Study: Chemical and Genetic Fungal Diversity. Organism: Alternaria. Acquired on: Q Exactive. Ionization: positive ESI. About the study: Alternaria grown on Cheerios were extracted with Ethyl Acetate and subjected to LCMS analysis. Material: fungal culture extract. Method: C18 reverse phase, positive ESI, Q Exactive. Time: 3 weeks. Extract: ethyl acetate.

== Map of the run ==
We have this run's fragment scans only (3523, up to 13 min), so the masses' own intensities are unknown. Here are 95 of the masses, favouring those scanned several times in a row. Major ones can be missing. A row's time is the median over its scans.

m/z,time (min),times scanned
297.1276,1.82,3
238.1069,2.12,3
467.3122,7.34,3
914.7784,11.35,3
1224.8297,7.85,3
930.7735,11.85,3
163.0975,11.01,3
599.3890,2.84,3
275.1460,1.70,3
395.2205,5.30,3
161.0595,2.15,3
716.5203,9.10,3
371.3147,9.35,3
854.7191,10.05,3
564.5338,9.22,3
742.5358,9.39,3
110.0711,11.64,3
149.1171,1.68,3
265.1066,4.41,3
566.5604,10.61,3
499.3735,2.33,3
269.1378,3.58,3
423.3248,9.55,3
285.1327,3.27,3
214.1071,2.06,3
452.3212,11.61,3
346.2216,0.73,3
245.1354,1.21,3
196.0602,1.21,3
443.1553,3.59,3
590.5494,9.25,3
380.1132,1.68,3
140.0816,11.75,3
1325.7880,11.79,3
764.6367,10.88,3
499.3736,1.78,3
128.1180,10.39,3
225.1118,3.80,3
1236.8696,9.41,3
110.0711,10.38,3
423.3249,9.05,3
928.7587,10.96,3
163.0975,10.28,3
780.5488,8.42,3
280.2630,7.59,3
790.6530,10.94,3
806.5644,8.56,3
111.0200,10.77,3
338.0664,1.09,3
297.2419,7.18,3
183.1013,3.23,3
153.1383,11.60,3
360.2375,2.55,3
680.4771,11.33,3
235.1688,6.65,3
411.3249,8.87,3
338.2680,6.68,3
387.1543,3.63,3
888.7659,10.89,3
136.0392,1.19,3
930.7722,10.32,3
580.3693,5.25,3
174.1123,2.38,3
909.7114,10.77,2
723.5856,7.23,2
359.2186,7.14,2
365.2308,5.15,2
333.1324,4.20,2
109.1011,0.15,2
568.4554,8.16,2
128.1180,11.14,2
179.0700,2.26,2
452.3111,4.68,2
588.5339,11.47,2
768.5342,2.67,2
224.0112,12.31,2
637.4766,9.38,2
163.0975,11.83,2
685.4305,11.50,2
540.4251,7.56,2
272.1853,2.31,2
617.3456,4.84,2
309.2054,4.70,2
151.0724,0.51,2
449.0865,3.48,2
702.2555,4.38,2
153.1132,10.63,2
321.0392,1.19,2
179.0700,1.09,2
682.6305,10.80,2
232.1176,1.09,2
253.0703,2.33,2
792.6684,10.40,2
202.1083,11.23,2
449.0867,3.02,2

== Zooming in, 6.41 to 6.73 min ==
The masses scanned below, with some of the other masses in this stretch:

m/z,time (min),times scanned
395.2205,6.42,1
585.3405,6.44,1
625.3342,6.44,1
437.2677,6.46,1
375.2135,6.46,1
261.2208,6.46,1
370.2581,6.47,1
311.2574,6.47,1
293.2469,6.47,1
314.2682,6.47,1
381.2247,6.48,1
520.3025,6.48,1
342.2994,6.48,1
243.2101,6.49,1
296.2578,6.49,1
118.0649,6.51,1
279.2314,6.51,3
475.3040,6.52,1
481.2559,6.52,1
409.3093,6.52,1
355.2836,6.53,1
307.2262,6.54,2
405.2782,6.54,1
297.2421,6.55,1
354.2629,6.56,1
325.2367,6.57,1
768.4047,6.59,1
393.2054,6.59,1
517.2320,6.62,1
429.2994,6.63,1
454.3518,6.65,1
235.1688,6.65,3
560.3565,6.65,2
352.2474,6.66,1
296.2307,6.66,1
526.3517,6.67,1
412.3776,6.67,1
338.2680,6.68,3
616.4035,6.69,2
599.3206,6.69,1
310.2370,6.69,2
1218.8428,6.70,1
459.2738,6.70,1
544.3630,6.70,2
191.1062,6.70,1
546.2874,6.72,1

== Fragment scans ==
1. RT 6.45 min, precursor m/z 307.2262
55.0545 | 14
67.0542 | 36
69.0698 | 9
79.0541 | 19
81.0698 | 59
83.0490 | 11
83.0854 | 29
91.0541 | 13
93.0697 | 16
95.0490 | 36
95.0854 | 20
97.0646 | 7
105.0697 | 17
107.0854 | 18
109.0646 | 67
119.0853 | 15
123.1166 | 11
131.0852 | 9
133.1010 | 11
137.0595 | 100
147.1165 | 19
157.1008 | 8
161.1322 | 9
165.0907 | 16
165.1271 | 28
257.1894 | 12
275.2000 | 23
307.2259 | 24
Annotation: The ion is C19H31O3+.
Peak formulas, by exact mass:
307.2259 C19H31O3+ precursor
275.2000 C18H27O2+ loss of CH4O
257.1894 C18H25O+
165.1271 C11H17O+ loss of C8H14O2
165.0907 C10H13O2+ loss of C9H18O
161.1322 C12H17+ loss of C7H14O3
157.1008 C12H13+
147.1165 C11H15+ loss of C8H16O3
137.0595 C8H9O2+ loss of C11H22O
133.1010 C10H13+ loss of C9H18O3
131.0852 C10H11+ loss of C9H20O3
123.1166 C9H15+ loss of C10H16O3
119.0853 C9H11+ loss of C10H20O3
109.0646 C7H9O+ loss of C12H22O2
107.0854 C8H11+
105.0697 C8H9+
97.0646 C6H9O+
95.0854 C7H11+
95.0490 C6H7O+
93.0697 C7H9+
91.0541 C7H7+
83.0854 C6H11+
83.0490 C5H7O+
81.0698 C6H9+
79.0541 C6H7+
69.0698 C5H9+
67.0542 C5H7+
55.0545 C4H7+

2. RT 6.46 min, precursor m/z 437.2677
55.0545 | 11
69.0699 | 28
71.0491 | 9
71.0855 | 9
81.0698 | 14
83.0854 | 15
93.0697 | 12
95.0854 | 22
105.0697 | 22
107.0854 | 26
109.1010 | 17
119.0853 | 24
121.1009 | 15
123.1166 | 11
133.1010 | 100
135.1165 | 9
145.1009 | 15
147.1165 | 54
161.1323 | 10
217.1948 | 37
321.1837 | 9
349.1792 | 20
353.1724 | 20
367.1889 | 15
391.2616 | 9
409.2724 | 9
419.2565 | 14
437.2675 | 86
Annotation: The ion is C28H37O4+.
Peak formulas, by exact mass:
437.2675 C28H37O4+ precursor
419.2565 C28H35O3+ loss of H2O
409.2724 C27H37O3+ loss of CO
391.2616 C27H35O2+ loss of CH2O2
367.1889 C23H27O4+ loss of C5H10
349.1792 C23H25O3+ loss of C5H12O
321.1837 C22H25O2+ loss of C6H12O2
217.1948 C16H25+
161.1323 C12H17+
147.1165 C11H15+
145.1009 C11H13+
135.1165 C10H15+
133.1010 C10H13+
123.1166 C9H15+
121.1009 C9H13+
119.0853 C9H11+
109.1010 C8H13+
107.0854 C8H11+
105.0697 C8H9+
95.0854 C7H11+
93.0697 C7H9+
83.0854 C6H11+
81.0698 C6H9+
71.0855 C5H11+
71.0491 C4H7O+
69.0699 C5H9+
55.0545 C4H7+

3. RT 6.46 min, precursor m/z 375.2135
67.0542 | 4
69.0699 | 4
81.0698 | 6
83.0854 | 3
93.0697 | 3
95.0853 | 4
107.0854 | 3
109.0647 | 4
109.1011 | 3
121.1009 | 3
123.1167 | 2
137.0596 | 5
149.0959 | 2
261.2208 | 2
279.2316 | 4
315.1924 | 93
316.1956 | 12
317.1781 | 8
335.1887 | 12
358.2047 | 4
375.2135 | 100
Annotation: C20H32NaO5+; most likely C20H32O5 as [M+Na]+. No structure assigned.
Peak formulas, by exact mass:
375.2135 C20H32NaO5+ precursor
315.1924 C18H28NaO3+ loss of C2H4O2
279.2316 C18H31O2+ loss of C2HNaO3
137.0596 C8H9O2+
109.0647 C7H9O+
95.0853 C7H11+
81.0698 C6H9+
69.0699 C5H9+

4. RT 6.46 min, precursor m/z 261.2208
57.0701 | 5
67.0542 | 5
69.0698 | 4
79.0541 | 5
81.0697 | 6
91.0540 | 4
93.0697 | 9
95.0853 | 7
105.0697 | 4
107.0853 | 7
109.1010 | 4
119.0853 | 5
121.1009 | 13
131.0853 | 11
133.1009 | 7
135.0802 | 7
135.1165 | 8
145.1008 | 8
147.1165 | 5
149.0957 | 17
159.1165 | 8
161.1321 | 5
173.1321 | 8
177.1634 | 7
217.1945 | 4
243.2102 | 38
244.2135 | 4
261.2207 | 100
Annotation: The ion is C18H29O+. Class: Fatty Acyls.
Peak formulas, by exact mass:
261.2207 C18H29O+ precursor
243.2102 C18H27+ loss of H2O
217.1945 C16H25+ loss of C2H4O
177.1634 C13H21+ loss of C5H8O
173.1321 C13H17+ loss of C5H12O
161.1321 C12H17+ loss of C6H12O
159.1165 C12H15+ loss of C6H14O
149.0957 C10H13O+ loss of C8H16
147.1165 C11H15+ loss of C7H14O
145.1008 C11H13+ loss of C7H16O
135.1165 C10H15+ loss of C8H14O
135.0802 C9H11O+ loss of C9H18
133.1009 C10H13+ loss of C8H16O
131.0853 C10H11+ loss of C8H18O
121.1009 C9H13+ loss of C9H16O
119.0853 C9H11+ loss of C9H18O
109.1010 C8H13+ loss of C10H16O
107.0853 C8H11+ loss of C10H18O
105.0697 C8H9+ loss of C10H20O
95.0853 C7H11+ loss of C11H18O
93.0697 C7H9+ loss of C11H20O
91.0540 C7H7+ loss of C11H22O
81.0697 C6H9+ loss of C12H20O
79.0541 C6H7+ loss of C12H22O
69.0698 C5H9+ loss of C13H20O
67.0542 C5H7+ loss of C13H22O
57.0701 C4H9+

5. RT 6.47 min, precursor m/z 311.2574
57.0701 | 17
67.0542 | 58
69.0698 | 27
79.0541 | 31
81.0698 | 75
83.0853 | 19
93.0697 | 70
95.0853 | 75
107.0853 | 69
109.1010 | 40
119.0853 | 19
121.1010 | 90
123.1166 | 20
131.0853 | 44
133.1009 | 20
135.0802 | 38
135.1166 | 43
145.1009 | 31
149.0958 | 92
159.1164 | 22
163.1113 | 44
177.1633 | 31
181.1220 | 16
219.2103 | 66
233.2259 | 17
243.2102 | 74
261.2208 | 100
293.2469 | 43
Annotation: The ion is C19H35O3+.
Peak formulas, by exact mass:
293.2469 C19H33O2+ loss of H2O
261.2208 C18H29O+
243.2102 C18H27+
233.2259 C17H29+ loss of C2H6O3
219.2103 C16H27+ loss of C3H8O3
181.1220 C11H17O2+ loss of C8H18O
177.1633 C13H21+ loss of C6H14O3
163.1113 C11H15O+
159.1164 C12H15+
149.0958 C10H13O+
145.1009 C11H13+
135.1166 C10H15+ loss of C9H20O3
135.0802 C9H11O+
133.1009 C10H13+
131.0853 C10H11+
123.1166 C9H15+ loss of C10H20O3
121.1010 C9H13+ loss of C10H22O3
119.0853 C9H11+
109.1010 C8H13+
107.0853 C8H11+
95.0853 C7H11+
93.0697 C7H9+
83.0853 C6H11+
81.0698 C6H9+
79.0541 C6H7+
69.0698 C5H9+
67.0542 C5H7+
57.0701 C4H9+

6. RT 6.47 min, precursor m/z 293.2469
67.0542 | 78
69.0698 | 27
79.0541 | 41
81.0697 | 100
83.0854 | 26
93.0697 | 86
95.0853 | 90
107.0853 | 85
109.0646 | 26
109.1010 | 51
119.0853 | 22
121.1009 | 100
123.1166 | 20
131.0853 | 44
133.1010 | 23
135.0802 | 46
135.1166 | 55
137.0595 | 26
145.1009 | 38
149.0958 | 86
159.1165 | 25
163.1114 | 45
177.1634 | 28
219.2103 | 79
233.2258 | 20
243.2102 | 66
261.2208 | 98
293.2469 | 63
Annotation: The ion is C19H33O2+. Class: Fatty Acyls.
Peak formulas, by exact mass:
293.2469 C19H33O2+ precursor
261.2208 C18H29O+ loss of CH4O
243.2102 C18H27+
233.2258 C17H29+ loss of C2H4O2
219.2103 C16H27+ loss of C3H6O2
177.1634 C13H21+ loss of C6H12O2
163.1114 C11H15O+ loss of C8H18O
159.1165 C12H15+
149.0958 C10H13O+ loss of C9H20O
145.1009 C11H13+
137.0595 C8H9O2+ loss of C11H24
135.1166 C10H15+ loss of C9H18O2
135.0802 C9H11O+ loss of C10H22O
133.1010 C10H13+ loss of C9H20O2
131.0853 C10H11+
123.1166 C9H15+ loss of C10H18O2
121.1009 C9H13+ loss of C10H20O2
119.0853 C9H11+ loss of C10H22O2
109.1010 C8H13+ loss of C11H20O2
109.0646 C7H9O+ loss of C12H24O
107.0853 C8H11+ loss of C11H22O2
95.0853 C7H11+ loss of C12H22O2
93.0697 C7H9+
83.0854 C6H11+
81.0697 C6H9+
79.0541 C6H7+
69.0698 C5H9+
67.0542 C5H7+

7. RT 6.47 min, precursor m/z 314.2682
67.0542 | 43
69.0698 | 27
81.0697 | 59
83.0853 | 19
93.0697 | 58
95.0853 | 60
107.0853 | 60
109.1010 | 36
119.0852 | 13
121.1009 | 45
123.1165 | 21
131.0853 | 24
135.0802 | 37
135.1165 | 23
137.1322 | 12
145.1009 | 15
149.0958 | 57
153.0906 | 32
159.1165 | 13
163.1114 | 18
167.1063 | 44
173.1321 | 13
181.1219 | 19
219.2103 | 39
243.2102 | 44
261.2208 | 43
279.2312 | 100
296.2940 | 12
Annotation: C18H36NO3+; most likely C18H32O3 as [M+NH4]+. No structure assigned.
Peak formulas, by exact mass:
279.2312 C18H31O2+ loss of H2O + NH3
261.2208 C18H29O+ loss of 2 H2O + NH3
243.2102 C18H27+
219.2103 C16H27+
167.1063 C10H15O2+
163.1114 C11H15O+
159.1165 C12H15+
153.0906 C9H13O2+
149.0958 C10H13O+
145.1009 C11H13+
137.1322 C10H17+ loss of C8H19NO3
135.1165 C10H15+
135.0802 C9H11O+
131.0853 C10H11+
123.1165 C9H15+ loss of C9H21NO3
121.1009 C9H13+
119.0852 C9H11+
109.1010 C8H13+
107.0853 C8H11+
95.0853 C7H11+
93.0697 C7H9+
83.0853 C6H11+
81.0697 C6H9+
69.0698 C5H9+
67.0542 C5H7+

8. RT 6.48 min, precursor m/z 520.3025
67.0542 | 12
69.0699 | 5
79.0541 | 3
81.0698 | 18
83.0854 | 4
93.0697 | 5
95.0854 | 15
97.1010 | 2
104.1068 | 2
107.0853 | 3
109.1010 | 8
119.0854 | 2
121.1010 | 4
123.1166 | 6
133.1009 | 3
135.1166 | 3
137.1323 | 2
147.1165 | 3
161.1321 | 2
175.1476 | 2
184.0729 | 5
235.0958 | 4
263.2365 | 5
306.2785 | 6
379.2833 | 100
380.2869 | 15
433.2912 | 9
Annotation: The ion is C25H47NO8P+. Class: Glycerophospholipids.
Peak formulas, by exact mass:
379.2833 C23H39O4+ loss of C2H8NO4P
306.2785 C20H36NO+
263.2365 C18H31O+
184.0729 C5H15NO4P+
123.1166 C9H15+
109.1010 C8H13+
95.0854 C7H11+
93.0697 C7H9+
83.0854 C6H11+
81.0698 C6H9+
69.0699 C5H9+
67.0542 C5H7+

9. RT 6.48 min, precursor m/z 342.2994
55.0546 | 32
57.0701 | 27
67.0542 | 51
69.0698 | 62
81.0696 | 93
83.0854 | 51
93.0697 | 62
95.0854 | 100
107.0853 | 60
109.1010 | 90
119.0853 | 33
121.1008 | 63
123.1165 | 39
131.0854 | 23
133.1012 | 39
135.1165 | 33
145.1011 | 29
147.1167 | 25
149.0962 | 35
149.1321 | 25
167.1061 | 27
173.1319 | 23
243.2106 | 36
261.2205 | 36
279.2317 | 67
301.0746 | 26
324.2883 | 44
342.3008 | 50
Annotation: The ion is C20H40NO3+.
Peak formulas, by exact mass:
342.3008 C20H40NO3+ precursor
324.2883 C20H38NO2+ loss of H2O
279.2317 C18H31O2+
261.2205 C18H29O+
243.2106 C18H27+
173.1319 C13H17+
167.1061 C10H15O2+
149.1321 C11H17+
149.0962 C10H13O+
147.1167 C11H15+
145.1011 C11H13+
135.1165 C10H15+
133.1012 C10H13+
131.0854 C10H11+
123.1165 C9H15+
121.1008 C9H13+
119.0853 C9H11+
109.1010 C8H13+
107.0853 C8H11+
95.0854 C7H11+
93.0697 C7H9+
83.0854 C6H11+
81.0696 C6H9+
69.0698 C5H9+
67.0542 C5H7+
57.0701 C4H9+
55.0546 C4H7+

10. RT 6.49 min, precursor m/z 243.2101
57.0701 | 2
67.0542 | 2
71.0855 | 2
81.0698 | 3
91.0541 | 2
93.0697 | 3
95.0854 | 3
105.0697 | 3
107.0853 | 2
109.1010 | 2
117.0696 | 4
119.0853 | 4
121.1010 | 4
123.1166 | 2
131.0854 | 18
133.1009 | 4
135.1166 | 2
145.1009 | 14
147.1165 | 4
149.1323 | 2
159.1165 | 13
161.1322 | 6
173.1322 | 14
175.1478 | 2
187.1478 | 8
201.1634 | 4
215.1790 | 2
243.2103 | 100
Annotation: The ion is C18H27+.
Peak formulas, by exact mass:
243.2103 C18H27+ precursor
215.1790 C16H23+ loss of C2H4
201.1634 C15H21+ loss of C3H6
187.1478 C14H19+ loss of C4H8
175.1478 C13H19+ loss of C5H8
173.1322 C13H17+ loss of C5H10
161.1322 C12H17+ loss of C6H10
159.1165 C12H15+ loss of C6H12
149.1323 C11H17+ loss of C7H10
147.1165 C11H15+ loss of C7H12
145.1009 C11H13+ loss of C7H14
135.1166 C10H15+ loss of C8H12
133.1009 C10H13+ loss of C8H14
131.0854 C10H11+ loss of C8H16
123.1166 C9H15+ loss of C9H12
121.1010 C9H13+ loss of C9H14
119.0853 C9H11+ loss of C9H16
117.0696 C9H9+ loss of C9H18
109.1010 C8H13+ loss of C10H14
107.0853 C8H11+ loss of C10H16
105.0697 C8H9+ loss of C10H18
95.0854 C7H11+ loss of C11H16
93.0697 C7H9+ loss of C11H18
91.0541 C7H7+ loss of C11H20
81.0698 C6H9+ loss of C12H18
71.0855 C5H11+ loss of C13H16
67.0542 C5H7+ loss of C13H20
57.0701 C4H9+ loss of C14H18

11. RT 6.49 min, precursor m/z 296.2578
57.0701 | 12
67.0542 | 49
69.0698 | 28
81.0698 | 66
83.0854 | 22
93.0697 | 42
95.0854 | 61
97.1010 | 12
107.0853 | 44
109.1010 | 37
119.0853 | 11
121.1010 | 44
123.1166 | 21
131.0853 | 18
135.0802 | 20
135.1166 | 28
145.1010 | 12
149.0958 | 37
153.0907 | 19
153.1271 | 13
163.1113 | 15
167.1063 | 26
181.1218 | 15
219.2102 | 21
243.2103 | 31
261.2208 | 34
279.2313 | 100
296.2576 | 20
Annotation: The ion is C18H34NO2+.
Peak formulas, by exact mass:
296.2576 C18H34NO2+ precursor
279.2313 C18H31O2+ loss of NH3
261.2208 C18H29O+ loss of H2O + NH3
243.2103 C18H27+ loss of 2 H2O + NH3
219.2102 C16H27+ loss of C2H7NO2
181.1218 C11H17O2+ loss of C7H17N
167.1063 C10H15O2+ loss of C8H19N
153.1271 C10H17O+ loss of C8H17NO
153.0907 C9H13O2+ loss of C9H21N
149.0958 C10H13O+
145.1010 C11H13+
135.1166 C10H15+ loss of C8H19NO2
135.0802 C9H11O+
131.0853 C10H11+
123.1166 C9H15+ loss of C9H19NO2
121.1010 C9H13+ loss of C9H21NO2
119.0853 C9H11+
109.1010 C8H13+ loss of C10H21NO2
107.0853 C8H11+ loss of C10H23NO2
97.1010 C7H13+ loss of C11H21NO2
95.0854 C7H11+
93.0697 C7H9+
83.0854 C6H11+
81.0698 C6H9+
69.0698 C5H9+
67.0542 C5H7+
57.0701 C4H9+

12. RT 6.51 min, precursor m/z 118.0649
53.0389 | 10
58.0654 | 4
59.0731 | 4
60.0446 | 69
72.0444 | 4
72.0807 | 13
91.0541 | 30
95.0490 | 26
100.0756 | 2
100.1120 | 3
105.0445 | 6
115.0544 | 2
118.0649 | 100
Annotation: Best ion formula, uncertain: C8H8N+.

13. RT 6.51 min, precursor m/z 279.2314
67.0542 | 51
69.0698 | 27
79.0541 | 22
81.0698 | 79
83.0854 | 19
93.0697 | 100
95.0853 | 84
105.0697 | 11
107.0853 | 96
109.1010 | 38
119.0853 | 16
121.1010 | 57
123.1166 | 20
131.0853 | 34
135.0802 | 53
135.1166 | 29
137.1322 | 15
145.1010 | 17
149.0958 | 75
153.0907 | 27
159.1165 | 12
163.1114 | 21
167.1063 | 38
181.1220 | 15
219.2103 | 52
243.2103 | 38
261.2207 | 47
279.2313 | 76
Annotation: The ion is C18H31O2+. Class: Fatty Acyls.
Peak formulas, by exact mass:
279.2313 C18H31O2+ precursor
261.2207 C18H29O+ loss of H2O
243.2103 C18H27+ loss of 2 H2O
219.2103 C16H27+ loss of C2H4O2
181.1220 C11H17O2+ loss of C7H14
167.1063 C10H15O2+ loss of C8H16
163.1114 C11H15O+ loss of C7H16O
153.0907 C9H13O2+ loss of C9H18
149.0958 C10H13O+ loss of C8H18O
145.1010 C11H13+
137.1322 C10H17+ loss of C8H14O2
135.1166 C10H15+ loss of C8H16O2
135.0802 C9H11O+ loss of C9H20O
131.0853 C10H11+
123.1166 C9H15+ loss of C9H16O2
121.1010 C9H13+ loss of C9H18O2
119.0853 C9H11+ loss of C9H20O2
109.1010 C8H13+ loss of C10H18O2
107.0853 C8H11+ loss of C10H20O2
105.0697 C8H9+ loss of C10H22O2
95.0853 C7H11+ loss of C11H20O2
93.0697 C7H9+ loss of C11H22O2
83.0854 C6H11+ loss of C12H20O2
81.0698 C6H9+ loss of C12H22O2
79.0541 C6H7+
69.0698 C5H9+
67.0542 C5H7+

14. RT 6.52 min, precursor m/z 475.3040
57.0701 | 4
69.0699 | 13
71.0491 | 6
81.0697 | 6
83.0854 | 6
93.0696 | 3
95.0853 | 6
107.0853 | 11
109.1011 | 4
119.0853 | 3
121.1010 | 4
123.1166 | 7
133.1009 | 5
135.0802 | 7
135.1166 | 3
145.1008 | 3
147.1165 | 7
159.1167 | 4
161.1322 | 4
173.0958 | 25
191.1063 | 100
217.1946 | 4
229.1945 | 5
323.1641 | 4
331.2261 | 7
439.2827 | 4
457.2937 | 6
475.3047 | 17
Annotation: The ion is C28H43O6+.
Peak formulas, by exact mass:
475.3047 C28H43O6+ precursor
457.2937 C28H41O5+ loss of H2O
331.2261 C21H31O3+ loss of C7H12O3
229.1945 C17H25+
217.1946 C16H25+
191.1063 C12H15O2+
173.0958 C12H13O+
159.1167 C12H15+
147.1165 C11H15+
135.0802 C9H11O+
133.1009 C10H13+
123.1166 C9H15+
121.1010 C9H13+
109.1011 C8H13+
107.0853 C8H11+
95.0853 C7H11+
83.0854 C6H11+
81.0697 C6H9+
71.0491 C4H7O+
69.0699 C5H9+

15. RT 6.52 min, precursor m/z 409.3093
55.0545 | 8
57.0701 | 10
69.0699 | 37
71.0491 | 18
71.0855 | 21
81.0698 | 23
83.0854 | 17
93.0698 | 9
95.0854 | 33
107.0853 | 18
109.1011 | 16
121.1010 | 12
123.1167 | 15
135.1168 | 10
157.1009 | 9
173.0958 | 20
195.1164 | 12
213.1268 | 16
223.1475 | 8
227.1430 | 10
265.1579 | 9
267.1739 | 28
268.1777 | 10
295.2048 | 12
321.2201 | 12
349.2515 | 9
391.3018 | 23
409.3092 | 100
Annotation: The ion is C28H41O2+.
Peak formulas, by exact mass:
409.3092 C28H41O2+ precursor
349.2515 C25H33O+ loss of C3H8O
321.2201 C23H29O+ loss of C5H12O
295.2048 C21H27O+ loss of C7H14O
267.1739 C19H23O+ loss of C9H18O
265.1579 C19H21O+ loss of C9H20O
227.1430 C16H19O+ loss of C12H22O
223.1475 C17H19+ loss of C11H22O2
213.1268 C15H17O+ loss of C13H24O
195.1164 C15H15+
173.0958 C12H13O+
157.1009 C12H13+
135.1168 C10H15+
123.1167 C9H15+
121.1010 C9H13+
109.1011 C8H13+
107.0853 C8H11+
95.0854 C7H11+
93.0698 C7H9+
83.0854 C6H11+
81.0698 C6H9+
71.0855 C5H11+
71.0491 C4H7O+
69.0699 C5H9+
57.0701 C4H9+
55.0545 C4H7+

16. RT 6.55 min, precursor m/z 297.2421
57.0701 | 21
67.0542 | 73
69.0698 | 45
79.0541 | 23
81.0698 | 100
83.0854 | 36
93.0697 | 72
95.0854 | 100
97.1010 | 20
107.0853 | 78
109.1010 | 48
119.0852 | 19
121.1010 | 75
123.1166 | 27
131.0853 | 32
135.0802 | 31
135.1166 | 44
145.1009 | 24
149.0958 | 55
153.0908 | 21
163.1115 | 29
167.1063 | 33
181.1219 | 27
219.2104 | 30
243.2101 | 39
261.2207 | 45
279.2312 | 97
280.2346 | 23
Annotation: Comes out with scan 7, and the two masses fit one molecule, C18H32O3, as [M+NH4]+ there and [M+H]+ here. The ion is then C18H33O3+.
Peak formulas, by exact mass:
279.2312 C18H31O2+ loss of H2O
261.2207 C18H29O+ loss of 2 H2O
243.2101 C18H27+ loss of 3 H2O
219.2104 C16H27+ loss of C2H6O3
181.1219 C11H17O2+ loss of C7H16O
167.1063 C10H15O2+ loss of C8H18O
163.1115 C11H15O+
153.0908 C9H13O2+ loss of C9H20O
149.0958 C10H13O+
145.1009 C11H13+
135.1166 C10H15+ loss of C8H18O3
135.0802 C9H11O+
131.0853 C10H11+
123.1166 C9H15+ loss of C9H18O3
121.1010 C9H13+ loss of C9H20O3
119.0852 C9H11+
109.1010 C8H13+ loss of C10H20O3
107.0853 C8H11+ loss of C10H22O3
97.1010 C7H13+
95.0854 C7H11+
93.0697 C7H9+
83.0854 C6H11+
81.0698 C6H9+
79.0541 C6H7+
69.0698 C5H9+
67.0542 C5H7+
57.0701 C4H9+

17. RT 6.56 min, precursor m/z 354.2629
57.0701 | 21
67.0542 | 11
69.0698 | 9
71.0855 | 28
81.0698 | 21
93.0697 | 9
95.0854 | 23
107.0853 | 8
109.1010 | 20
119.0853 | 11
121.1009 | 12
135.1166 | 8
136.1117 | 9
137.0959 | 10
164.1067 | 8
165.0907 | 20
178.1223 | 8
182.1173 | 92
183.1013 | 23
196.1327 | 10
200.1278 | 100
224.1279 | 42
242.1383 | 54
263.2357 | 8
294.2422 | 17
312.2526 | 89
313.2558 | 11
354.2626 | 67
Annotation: The ion is C20H36NO4+.
Peak formulas, by exact mass:
354.2626 C20H36NO4+ precursor
312.2526 C18H34NO3+ loss of C2H2O
294.2422 C18H32NO2+ loss of C2H4O2
263.2357 C18H31O+ loss of C2H5NO3
242.1383 C12H20NO4+ loss of C8H16
224.1279 C12H18NO3+ loss of C8H18O
200.1278 C10H18NO3+ loss of C10H18O
196.1327 C11H18NO2+ loss of C9H18O2
183.1013 C10H15O3+ loss of C10H21NO
182.1173 C10H16NO2+ loss of C10H20O2
178.1223 C11H16NO+ loss of C9H20O3
165.0907 C10H13O2+ loss of C10H23NO2
164.1067 C10H14NO+ loss of C10H22O3
137.0959 C9H13O+
136.1117 C9H14N+
135.1166 C10H15+
121.1009 C9H13+
119.0853 C9H11+
109.1010 C8H13+
107.0853 C8H11+
95.0854 C7H11+
93.0697 C7H9+
81.0698 C6H9+
71.0855 C5H11+
69.0698 C5H9+
67.0542 C5H7+
57.0701 C4H9+

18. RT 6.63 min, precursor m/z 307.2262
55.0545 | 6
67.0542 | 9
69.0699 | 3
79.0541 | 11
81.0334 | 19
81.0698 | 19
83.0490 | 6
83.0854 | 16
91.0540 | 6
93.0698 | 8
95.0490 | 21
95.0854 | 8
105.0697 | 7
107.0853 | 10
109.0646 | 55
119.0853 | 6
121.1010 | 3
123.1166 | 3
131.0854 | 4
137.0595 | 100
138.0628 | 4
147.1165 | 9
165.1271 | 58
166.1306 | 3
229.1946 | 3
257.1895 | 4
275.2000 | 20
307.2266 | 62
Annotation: The ion is C19H31O3+.
Peak formulas, by exact mass:
307.2266 C19H31O3+ precursor
275.2000 C18H27O2+ loss of CH4O
257.1895 C18H25O+
165.1271 C11H17O+ loss of C8H14O2
147.1165 C11H15+ loss of C8H16O3
137.0595 C8H9O2+ loss of C11H22O
131.0854 C10H11+ loss of C9H20O3
119.0853 C9H11+ loss of C10H20O3
109.0646 C7H9O+ loss of C12H22O2
107.0853 C8H11+
105.0697 C8H9+
95.0854 C7H11+
95.0490 C6H7O+
93.0698 C7H9+
91.0540 C7H7+
83.0854 C6H11+
83.0490 C5H7O+
81.0698 C6H9+
81.0334 C5H5O+
79.0541 C6H7+
67.0542 C5H7+
55.0545 C4H7+

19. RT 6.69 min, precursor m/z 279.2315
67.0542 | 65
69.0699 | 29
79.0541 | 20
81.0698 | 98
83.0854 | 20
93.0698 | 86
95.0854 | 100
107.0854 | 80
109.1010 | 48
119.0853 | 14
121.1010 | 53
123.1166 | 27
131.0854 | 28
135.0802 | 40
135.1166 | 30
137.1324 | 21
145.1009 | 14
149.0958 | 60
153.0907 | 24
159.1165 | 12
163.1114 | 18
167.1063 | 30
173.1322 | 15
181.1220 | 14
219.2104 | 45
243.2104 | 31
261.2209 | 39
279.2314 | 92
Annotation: The ion is C18H31O2+. Class: Fatty Acyls.
Peak formulas, by exact mass:
279.2314 C18H31O2+ precursor
261.2209 C18H29O+ loss of H2O
243.2104 C18H27+ loss of 2 H2O
219.2104 C16H27+ loss of C2H4O2
181.1220 C11H17O2+ loss of C7H14
167.1063 C10H15O2+ loss of C8H16
163.1114 C11H15O+ loss of C7H16O
153.0907 C9H13O2+ loss of C9H18
149.0958 C10H13O+ loss of C8H18O
145.1009 C11H13+
137.1324 C10H17+ loss of C8H14O2
135.1166 C10H15+ loss of C8H16O2
135.0802 C9H11O+ loss of C9H20O
131.0854 C10H11+
123.1166 C9H15+ loss of C9H16O2
121.1010 C9H13+ loss of C9H18O2
119.0853 C9H11+ loss of C9H20O2
109.1010 C8H13+ loss of C10H18O2
107.0854 C8H11+ loss of C10H20O2
95.0854 C7H11+ loss of C11H20O2
93.0698 C7H9+ loss of C11H22O2
83.0854 C6H11+ loss of C12H20O2
81.0698 C6H9+ loss of C12H22O2
79.0541 C6H7+
69.0699 C5H9+
67.0542 C5H7+

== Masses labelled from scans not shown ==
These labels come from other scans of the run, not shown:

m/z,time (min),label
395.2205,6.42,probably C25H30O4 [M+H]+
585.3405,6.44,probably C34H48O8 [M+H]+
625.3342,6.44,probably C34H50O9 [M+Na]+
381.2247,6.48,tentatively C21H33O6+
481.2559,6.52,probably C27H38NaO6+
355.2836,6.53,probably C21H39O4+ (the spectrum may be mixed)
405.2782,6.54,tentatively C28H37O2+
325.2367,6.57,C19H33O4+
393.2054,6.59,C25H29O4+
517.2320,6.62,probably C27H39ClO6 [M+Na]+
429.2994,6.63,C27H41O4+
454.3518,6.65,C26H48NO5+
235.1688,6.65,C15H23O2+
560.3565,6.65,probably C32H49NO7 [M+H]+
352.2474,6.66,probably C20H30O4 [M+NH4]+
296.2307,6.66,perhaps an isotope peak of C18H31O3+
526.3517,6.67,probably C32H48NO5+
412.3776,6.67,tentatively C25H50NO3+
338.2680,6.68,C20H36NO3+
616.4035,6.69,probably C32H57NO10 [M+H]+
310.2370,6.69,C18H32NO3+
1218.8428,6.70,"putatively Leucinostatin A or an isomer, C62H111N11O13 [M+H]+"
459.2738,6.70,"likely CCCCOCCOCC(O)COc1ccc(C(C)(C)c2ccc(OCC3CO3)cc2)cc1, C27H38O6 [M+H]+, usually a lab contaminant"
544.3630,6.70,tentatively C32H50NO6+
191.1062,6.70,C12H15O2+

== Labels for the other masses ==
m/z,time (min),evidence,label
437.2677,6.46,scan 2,C28H37O4+
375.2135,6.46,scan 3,probably C20H32O5 [M+Na]+
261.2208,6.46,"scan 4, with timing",probably [M+H-2H2O]+ of the molecule that gives 314.2682 (C18H32O3)
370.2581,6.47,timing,probably [M+NH4]+ of the molecule that gives 375.2135 (C20H32O5)
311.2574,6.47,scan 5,C19H35O3+
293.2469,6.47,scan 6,C19H33O2+
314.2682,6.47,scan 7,probably C18H32O3 [M+NH4]+
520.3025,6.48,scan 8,C25H47NO8P+
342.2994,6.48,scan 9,C20H40NO3+
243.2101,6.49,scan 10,C18H27+
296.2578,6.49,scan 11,C18H34NO2+
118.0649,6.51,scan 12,tentatively C8H8N+
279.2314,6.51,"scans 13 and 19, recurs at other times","C18H31O2+ (perhaps background, or a peak's tail)"
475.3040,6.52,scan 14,C28H43O6+
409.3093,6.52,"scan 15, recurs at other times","C28H41O2+ (perhaps background, or a peak's tail)"
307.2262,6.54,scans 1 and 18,C19H31O3+
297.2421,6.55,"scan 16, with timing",probably [M+H]+ of the molecule that gives 314.2682 (C18H32O3)
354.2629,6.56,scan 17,C20H36NO4+
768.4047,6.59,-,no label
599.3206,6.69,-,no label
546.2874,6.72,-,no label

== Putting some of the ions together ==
- At 6.46 min, 2 masses probably come from one molecule, C20H32O5: 375.2135 [M+Na]+ and 370.2581 [M+NH4]+.
- At 6.47 min, 3 masses probably come from one molecule, C18H32O3: 314.2682 [M+NH4]+, 297.2421 [M+H]+ and 261.2208 [M+H-2H2O]+.